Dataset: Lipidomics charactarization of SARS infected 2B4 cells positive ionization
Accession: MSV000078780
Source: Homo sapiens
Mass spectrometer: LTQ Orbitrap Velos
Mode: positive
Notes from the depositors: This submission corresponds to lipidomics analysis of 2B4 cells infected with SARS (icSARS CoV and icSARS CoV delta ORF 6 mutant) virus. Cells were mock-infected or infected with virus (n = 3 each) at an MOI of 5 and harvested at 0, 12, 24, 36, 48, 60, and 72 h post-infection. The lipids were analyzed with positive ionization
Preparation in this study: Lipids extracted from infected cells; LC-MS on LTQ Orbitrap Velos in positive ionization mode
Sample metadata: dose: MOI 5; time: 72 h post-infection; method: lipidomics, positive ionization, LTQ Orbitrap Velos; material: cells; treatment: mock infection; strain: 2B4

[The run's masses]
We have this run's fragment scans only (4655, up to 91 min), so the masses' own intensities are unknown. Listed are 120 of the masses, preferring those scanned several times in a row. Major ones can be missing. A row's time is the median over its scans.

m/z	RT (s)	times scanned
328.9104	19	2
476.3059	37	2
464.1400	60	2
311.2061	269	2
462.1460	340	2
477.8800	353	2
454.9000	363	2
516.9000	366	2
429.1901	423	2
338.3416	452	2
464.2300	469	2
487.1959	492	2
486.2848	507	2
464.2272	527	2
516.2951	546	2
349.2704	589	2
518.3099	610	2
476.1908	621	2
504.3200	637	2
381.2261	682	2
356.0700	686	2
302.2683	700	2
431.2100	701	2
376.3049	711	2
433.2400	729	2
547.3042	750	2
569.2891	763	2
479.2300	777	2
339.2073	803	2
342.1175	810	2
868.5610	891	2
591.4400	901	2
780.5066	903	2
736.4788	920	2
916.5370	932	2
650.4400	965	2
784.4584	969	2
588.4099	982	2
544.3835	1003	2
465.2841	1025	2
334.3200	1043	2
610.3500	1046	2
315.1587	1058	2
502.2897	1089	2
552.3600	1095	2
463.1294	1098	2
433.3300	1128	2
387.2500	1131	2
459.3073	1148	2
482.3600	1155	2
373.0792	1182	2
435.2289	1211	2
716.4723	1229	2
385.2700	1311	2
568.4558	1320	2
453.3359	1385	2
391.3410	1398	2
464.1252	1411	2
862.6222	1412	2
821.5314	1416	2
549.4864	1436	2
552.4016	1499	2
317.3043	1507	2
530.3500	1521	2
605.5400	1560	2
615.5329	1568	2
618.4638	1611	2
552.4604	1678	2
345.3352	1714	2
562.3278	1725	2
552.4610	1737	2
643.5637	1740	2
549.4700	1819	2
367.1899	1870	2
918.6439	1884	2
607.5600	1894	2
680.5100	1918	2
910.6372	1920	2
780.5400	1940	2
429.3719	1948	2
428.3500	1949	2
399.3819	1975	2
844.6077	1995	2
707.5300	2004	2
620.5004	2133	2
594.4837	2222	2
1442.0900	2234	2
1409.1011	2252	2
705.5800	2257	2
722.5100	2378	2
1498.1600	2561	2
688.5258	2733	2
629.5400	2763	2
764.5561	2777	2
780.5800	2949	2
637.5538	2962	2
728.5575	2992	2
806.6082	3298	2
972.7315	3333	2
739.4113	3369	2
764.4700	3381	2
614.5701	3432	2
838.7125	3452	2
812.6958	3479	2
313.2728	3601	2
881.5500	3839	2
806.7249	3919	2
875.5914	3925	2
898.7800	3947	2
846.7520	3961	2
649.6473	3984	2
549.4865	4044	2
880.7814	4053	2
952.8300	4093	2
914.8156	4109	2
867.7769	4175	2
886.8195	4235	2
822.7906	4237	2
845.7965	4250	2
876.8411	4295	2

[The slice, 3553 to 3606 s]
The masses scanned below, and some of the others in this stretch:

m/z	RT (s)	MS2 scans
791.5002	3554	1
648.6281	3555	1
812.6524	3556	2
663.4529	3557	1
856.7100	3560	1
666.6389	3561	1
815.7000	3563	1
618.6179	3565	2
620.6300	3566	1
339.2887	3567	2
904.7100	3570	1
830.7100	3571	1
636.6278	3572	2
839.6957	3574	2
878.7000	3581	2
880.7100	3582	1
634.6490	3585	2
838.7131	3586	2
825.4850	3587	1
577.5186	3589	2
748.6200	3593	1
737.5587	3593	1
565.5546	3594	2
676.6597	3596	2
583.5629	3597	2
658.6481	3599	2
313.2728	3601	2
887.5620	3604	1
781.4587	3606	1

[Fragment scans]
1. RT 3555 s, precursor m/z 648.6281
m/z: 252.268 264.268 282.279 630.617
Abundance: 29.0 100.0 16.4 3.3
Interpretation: Lipid: Cer 18:1;O2/24:1 (C42H81NO3, [M+H]+).
Fragment ions: 282.279 = C18H36NO+ | 264.268 = C18H34N+ | 252.268 = C17H34N+

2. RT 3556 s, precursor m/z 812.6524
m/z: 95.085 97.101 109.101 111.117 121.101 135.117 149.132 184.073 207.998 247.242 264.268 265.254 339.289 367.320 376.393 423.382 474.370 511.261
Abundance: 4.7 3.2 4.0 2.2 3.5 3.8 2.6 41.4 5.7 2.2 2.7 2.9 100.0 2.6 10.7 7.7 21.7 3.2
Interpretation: C47H91NO7P+; most likely C47H90NO7P as [M+H]+. No structure assigned. Likely class: Glycerophospholipids.
Fragment ions: 474.370 = C26H53NO4P+ | 423.382 = C27H51O3+ | 376.393 = C26H50N+ | 339.289 = C21H39O3+ | 184.073 = C5H15NO4P+ | 109.101 = C8H13+ | 95.085 = C7H11+

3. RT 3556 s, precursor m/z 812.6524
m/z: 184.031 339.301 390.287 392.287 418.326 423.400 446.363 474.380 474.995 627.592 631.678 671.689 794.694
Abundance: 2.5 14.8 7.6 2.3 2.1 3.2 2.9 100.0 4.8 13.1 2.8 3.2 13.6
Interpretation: The ion is C47H91NO7P+. This scan alone may not settle the call.

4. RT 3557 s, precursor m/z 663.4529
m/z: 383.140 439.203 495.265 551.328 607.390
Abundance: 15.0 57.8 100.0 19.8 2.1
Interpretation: Likely Tris(2,4-di-tert-butylphenyl)phosphate, CC(C)(C)c1ccc(OP(=O)(Oc2ccc(C(C)(C)C)cc2C(C)(C)C)Oc2ccc(C(C)(C)C)cc2C(C)(C)C)c(C(C)(C)C)c1 or a close isomer (C42H63O4P, [M+H]+). Likely class: Organic phosphoric acids and derivatives.
Ranked candidates for C42H63O4P [M+H]+: Tris(2,4-di-tert-butylphenyl)phosphate, CC(C)(C)c1ccc(OP(=O)(Oc2ccc(C(C)(C)C)cc2C(C)(C)C)Oc2ccc(C(C)(C)C)cc2C(C)(C)C)c(C(C)(C)C)c1 0.43 | tris(3,5-ditert-butylphenyl) phosphate, CC(C)(C)c1cc(OP(=O)(Oc2cc(C(C)(C)C)cc(C(C)(C)C)c2)Oc2cc(C(C)(C)C)cc(C(C)(C)C)c2)cc(C(C)(C)C)c1 0.03 | other 0.54
Fragment ions: 551.328 = C34H48O4P+ loss of C8H16 | 495.265 = C30H40O4P+ loss of C12H24 | 439.203 = C26H32O4P+ | 383.140 = C22H24O4P+

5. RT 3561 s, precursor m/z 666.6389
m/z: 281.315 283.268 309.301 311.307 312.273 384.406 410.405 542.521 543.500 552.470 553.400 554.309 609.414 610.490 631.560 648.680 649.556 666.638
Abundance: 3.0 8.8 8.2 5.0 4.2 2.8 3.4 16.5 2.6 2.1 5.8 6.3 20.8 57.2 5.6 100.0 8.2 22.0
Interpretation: Tentative composition C42H84NO4+. Some main peaks are unassigned, so the spectrum may be mixed.

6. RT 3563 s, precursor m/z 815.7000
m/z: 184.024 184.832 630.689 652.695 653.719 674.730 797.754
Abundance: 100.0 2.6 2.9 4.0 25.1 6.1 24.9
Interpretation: Tentative composition C47H96N2O6P+. This scan alone may not settle the call.

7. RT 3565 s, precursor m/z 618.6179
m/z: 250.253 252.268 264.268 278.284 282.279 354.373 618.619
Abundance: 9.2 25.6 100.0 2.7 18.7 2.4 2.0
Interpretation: Lipid: Cer 18:1;O2/23:0 (C41H81NO3, [M+H-H2O]+).
Fragment ions: 618.619 = precursor | 282.279 = C18H36NO+ | 264.268 = C18H34N+ | 252.268 = C17H34N+ | 250.253 = C17H32N+

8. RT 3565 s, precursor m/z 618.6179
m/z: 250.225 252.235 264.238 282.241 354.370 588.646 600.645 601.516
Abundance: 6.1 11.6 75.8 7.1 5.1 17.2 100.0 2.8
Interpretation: The ion is C41H80NO2+. This scan alone may not settle the call. Some main peaks are unassigned, so the spectrum may be mixed.

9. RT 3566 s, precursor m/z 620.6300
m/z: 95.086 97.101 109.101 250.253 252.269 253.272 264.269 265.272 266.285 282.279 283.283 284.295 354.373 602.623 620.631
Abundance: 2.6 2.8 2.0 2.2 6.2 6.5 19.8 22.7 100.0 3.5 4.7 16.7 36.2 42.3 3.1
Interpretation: The ion is C41H82NO2+.
Fragment ions: 620.631 = precursor | 602.623 = C41H80NO+ loss of H2O | 354.373 = C23H48NO+ | 284.295 = C18H38NO+ | 266.285 = C18H36N+ | 264.269 = C18H34N+ | 252.269 = C17H34N+

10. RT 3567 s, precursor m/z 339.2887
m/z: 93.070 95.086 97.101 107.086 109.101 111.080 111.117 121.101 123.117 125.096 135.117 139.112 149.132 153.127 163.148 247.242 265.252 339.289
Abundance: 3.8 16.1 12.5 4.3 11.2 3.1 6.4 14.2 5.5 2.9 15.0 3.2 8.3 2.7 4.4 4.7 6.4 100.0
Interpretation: The ion is C21H39O3+.
Fragment ions: 339.289 = precursor | 265.252 = C18H33O+ loss of C3H6O2 | 247.242 = C18H31+ loss of C3H8O3 | 163.148 = C12H19+ loss of C9H20O3 | 153.127 = C10H17O+ loss of C11H22O2 | 149.132 = C11H17+ loss of C10H22O3 | 139.112 = C9H15O+ | 135.117 = C10H15+ | 125.096 = C8H13O+ | 123.117 = C9H15+ | 121.101 = C9H13+ | 111.117 = C8H15+ | 111.080 = C7H11O+ | 109.101 = C8H13+ | 107.086 = C8H11+ | 97.101 = C7H13+ | 95.086 = C7H11+ | 93.070 = C7H9+

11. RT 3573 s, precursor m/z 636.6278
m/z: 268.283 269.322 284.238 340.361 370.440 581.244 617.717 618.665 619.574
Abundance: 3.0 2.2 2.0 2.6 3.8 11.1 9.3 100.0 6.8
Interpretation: Tentative composition C41H82NO3+.

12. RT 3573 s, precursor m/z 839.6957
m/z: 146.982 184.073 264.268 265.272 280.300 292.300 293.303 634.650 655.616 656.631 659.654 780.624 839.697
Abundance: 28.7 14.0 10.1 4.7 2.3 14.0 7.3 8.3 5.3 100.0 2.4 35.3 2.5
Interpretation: C47H97N2NaO6P+; most likely C47H97N2O6P as [M+Na]+. No structure assigned.
Fragment ions: 839.697 = precursor | 780.624 = C44H88NNaO6P+ loss of C3H9N | 634.650 = C42H84NO2+ | 292.300 = C20H38N+ | 264.268 = C18H34N+ | 146.982 = C2H5NaO4P+

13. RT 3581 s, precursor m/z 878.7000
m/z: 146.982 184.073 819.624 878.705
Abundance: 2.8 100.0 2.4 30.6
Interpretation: C52H97NO7P+; most likely C52H96NO7P as [M+H]+. No structure assigned. Likely class: Glycerophospholipids.
Fragment ions: 878.705 = precursor | 184.073 = C5H15NO4P+

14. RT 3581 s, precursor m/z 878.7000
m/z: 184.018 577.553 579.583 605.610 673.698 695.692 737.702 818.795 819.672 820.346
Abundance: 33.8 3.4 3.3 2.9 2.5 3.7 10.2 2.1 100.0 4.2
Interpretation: The ion is C52H97NO7P+. This scan alone may not settle the call.

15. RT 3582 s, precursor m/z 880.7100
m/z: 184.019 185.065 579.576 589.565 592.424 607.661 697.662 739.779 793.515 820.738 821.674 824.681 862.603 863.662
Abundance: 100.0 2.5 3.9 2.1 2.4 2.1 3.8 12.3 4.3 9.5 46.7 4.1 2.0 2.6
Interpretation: Tentative composition C52H99NO7P+. This scan alone may not settle the call.

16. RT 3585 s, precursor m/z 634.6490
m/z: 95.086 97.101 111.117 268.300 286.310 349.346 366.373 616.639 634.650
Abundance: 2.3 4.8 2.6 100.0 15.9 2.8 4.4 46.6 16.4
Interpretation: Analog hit: Cer 42:1;O2 | [M+H]+ | delta -15.9949 | -O. That gives C42H83NO2 ([M+H]+). Likely change: one oxygen fewer (a deoxy form). The scaffold is a hypothesis.
Fragment ions: 634.650 = precursor | 616.639 = C42H82NO+ loss of H2O | 366.373 = C24H48NO+ | 349.346 = C24H45O+ | 286.310 = C18H40NO+ | 268.300 = C18H38N+ | 111.117 = C8H15+ | 97.101 = C7H13+ | 95.086 = C7H11+

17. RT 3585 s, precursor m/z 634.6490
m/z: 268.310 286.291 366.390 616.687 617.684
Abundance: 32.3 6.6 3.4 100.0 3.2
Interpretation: The ion is C42H84NO2+. This scan alone may not settle the call. Some main peaks are unassigned, so the spectrum may be mixed.

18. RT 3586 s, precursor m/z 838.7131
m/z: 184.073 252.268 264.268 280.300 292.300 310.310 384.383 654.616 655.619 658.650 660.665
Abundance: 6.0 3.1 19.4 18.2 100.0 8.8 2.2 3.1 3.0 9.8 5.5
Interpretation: C50H96NO8+; most likely C50H95NO8 as [M+H]+. No structure assigned. Likely class: Sphingolipids.
Fragment ions: 660.665 = C44H86NO2+ loss of C6H10O6 | 658.650 = C44H84NO2+ loss of C6H12O6 | 310.310 = C20H40NO+ | 292.300 = C20H38N+ | 280.300 = C19H38N+ | 264.268 = C18H34N+

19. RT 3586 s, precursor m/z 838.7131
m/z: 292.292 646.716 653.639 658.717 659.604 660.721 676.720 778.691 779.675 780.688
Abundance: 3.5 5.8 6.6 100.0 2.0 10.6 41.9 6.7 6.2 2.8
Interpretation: The ion is C50H96NO8+. This scan alone may not settle the call.

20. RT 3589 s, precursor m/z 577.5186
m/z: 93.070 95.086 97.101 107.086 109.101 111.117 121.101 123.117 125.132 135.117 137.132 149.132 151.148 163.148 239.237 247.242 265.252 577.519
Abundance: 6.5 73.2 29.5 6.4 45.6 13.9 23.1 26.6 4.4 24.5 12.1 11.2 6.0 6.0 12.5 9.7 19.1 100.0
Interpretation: The ion is C37H69O4+. Likely class: Glycerolipids.
Fragment ions: 577.519 = precursor | 265.252 = C18H33O+ | 247.242 = C18H31+ | 239.237 = C16H31O+ | 163.148 = C12H19+ | 151.148 = C11H19+ | 149.132 = C11H17+ | 137.132 = C10H17+ | 135.117 = C10H15+ | 125.132 = C9H17+ | 123.117 = C9H15+ | 121.101 = C9H13+ | 111.117 = C8H15+ | 109.101 = C8H13+ | 107.086 = C8H11+ | 97.101 = C7H13+ | 95.086 = C7H11+ | 93.070 = C7H9+

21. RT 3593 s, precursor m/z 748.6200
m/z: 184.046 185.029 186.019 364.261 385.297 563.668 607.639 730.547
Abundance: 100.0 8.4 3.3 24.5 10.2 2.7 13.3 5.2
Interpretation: Candidate ion formulas, none certain: C42H87NO7P+, score 0.78. The first would be C42H86NO7P as [M+H]+. If C42H87NO7P+: fragment formulas: 607.639 C41H83O2+, 364.261 C18H39NO4P+.

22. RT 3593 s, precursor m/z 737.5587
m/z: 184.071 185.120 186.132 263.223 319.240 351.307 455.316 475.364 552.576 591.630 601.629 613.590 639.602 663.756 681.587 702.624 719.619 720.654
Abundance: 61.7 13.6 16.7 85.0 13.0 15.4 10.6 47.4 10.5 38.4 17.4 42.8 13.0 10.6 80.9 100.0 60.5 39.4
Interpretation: Tentative composition C42H78N2O6P+. This scan alone may not settle the call.

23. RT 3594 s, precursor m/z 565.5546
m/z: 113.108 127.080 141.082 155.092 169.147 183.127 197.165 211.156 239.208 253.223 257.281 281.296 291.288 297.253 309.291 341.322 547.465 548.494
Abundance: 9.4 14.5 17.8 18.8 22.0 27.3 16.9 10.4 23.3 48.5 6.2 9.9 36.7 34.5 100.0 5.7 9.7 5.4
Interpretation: Tentative composition C37H73O3+. Another ion of the same compound would help confirm this. Some main peaks are unassigned, so the spectrum may be mixed.

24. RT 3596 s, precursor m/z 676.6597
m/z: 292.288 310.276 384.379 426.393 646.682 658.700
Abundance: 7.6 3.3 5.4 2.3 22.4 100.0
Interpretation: The ion is C44H86NO3+. This scan alone may not settle the call. Some main peaks are unassigned, so the spectrum may be mixed.

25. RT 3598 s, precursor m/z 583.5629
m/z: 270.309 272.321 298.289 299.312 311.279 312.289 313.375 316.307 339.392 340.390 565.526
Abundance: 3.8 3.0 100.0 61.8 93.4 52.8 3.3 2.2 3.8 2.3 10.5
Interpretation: Tentative composition C37H75O4+. This scan alone may not settle the call.

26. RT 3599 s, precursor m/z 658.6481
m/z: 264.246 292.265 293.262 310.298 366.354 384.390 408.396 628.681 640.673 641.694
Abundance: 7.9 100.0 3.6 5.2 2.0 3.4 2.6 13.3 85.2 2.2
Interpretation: The ion is C44H84NO2+. This scan alone may not settle the call.

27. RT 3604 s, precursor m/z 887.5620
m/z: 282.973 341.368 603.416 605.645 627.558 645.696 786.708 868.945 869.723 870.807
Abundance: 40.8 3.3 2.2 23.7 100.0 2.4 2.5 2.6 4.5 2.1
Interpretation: Tentative composition C47H84O13P+. Another ion of the same compound would help confirm this.
Fragment ions: 627.558 = C38H75O6+

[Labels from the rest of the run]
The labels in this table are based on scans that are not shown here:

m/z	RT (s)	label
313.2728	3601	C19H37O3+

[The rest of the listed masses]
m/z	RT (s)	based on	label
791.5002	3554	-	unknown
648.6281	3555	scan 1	Cer 18:1;O2/24:1, C42H81NO3 [M+H]+
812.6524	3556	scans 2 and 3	probably C47H90NO7P [M+H]+
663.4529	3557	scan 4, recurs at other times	likely Tris(2,4-di-tert-butylphenyl)phosphate or an isomer, C42H63O4P [M+H]+, usually a lab contaminant (perhaps background, or a peak's tail)
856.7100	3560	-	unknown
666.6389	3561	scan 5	tentatively C42H84NO4+ (the spectrum may be mixed)
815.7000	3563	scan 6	tentatively C47H96N2O6P+
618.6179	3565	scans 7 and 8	Cer 18:1;O2/23:0, C41H81NO3 [M+H-H2O]+
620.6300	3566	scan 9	C41H82NO2+
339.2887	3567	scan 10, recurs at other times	C21H39O3+ (perhaps background, or a peak's tail)
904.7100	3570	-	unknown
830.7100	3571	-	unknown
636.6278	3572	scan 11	tentatively C41H82NO3+
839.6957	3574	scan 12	probably C47H97N2O6P [M+Na]+
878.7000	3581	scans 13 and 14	probably C52H96NO7P [M+H]+
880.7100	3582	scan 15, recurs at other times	tentatively C52H99NO7P+ (perhaps background, or a peak's tail)
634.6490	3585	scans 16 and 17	probably C42H83NO2 [M+H]+
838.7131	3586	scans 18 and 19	probably C50H95NO8 [M+H]+
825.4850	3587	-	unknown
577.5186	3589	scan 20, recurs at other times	C37H69O4+ (perhaps background, or a peak's tail)
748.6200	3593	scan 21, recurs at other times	unknown (perhaps background, or a peak's tail)
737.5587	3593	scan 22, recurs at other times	tentatively C42H78N2O6P+ (perhaps background, or a peak's tail)
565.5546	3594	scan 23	tentatively C37H73O3+ (the spectrum may be mixed)
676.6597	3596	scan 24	probably C44H86NO3+ (the spectrum may be mixed)
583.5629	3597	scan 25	tentatively C37H75O4+
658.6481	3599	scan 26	probably C44H84NO2+
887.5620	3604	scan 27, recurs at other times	tentatively C47H84O13P+ (perhaps background, or a peak's tail)
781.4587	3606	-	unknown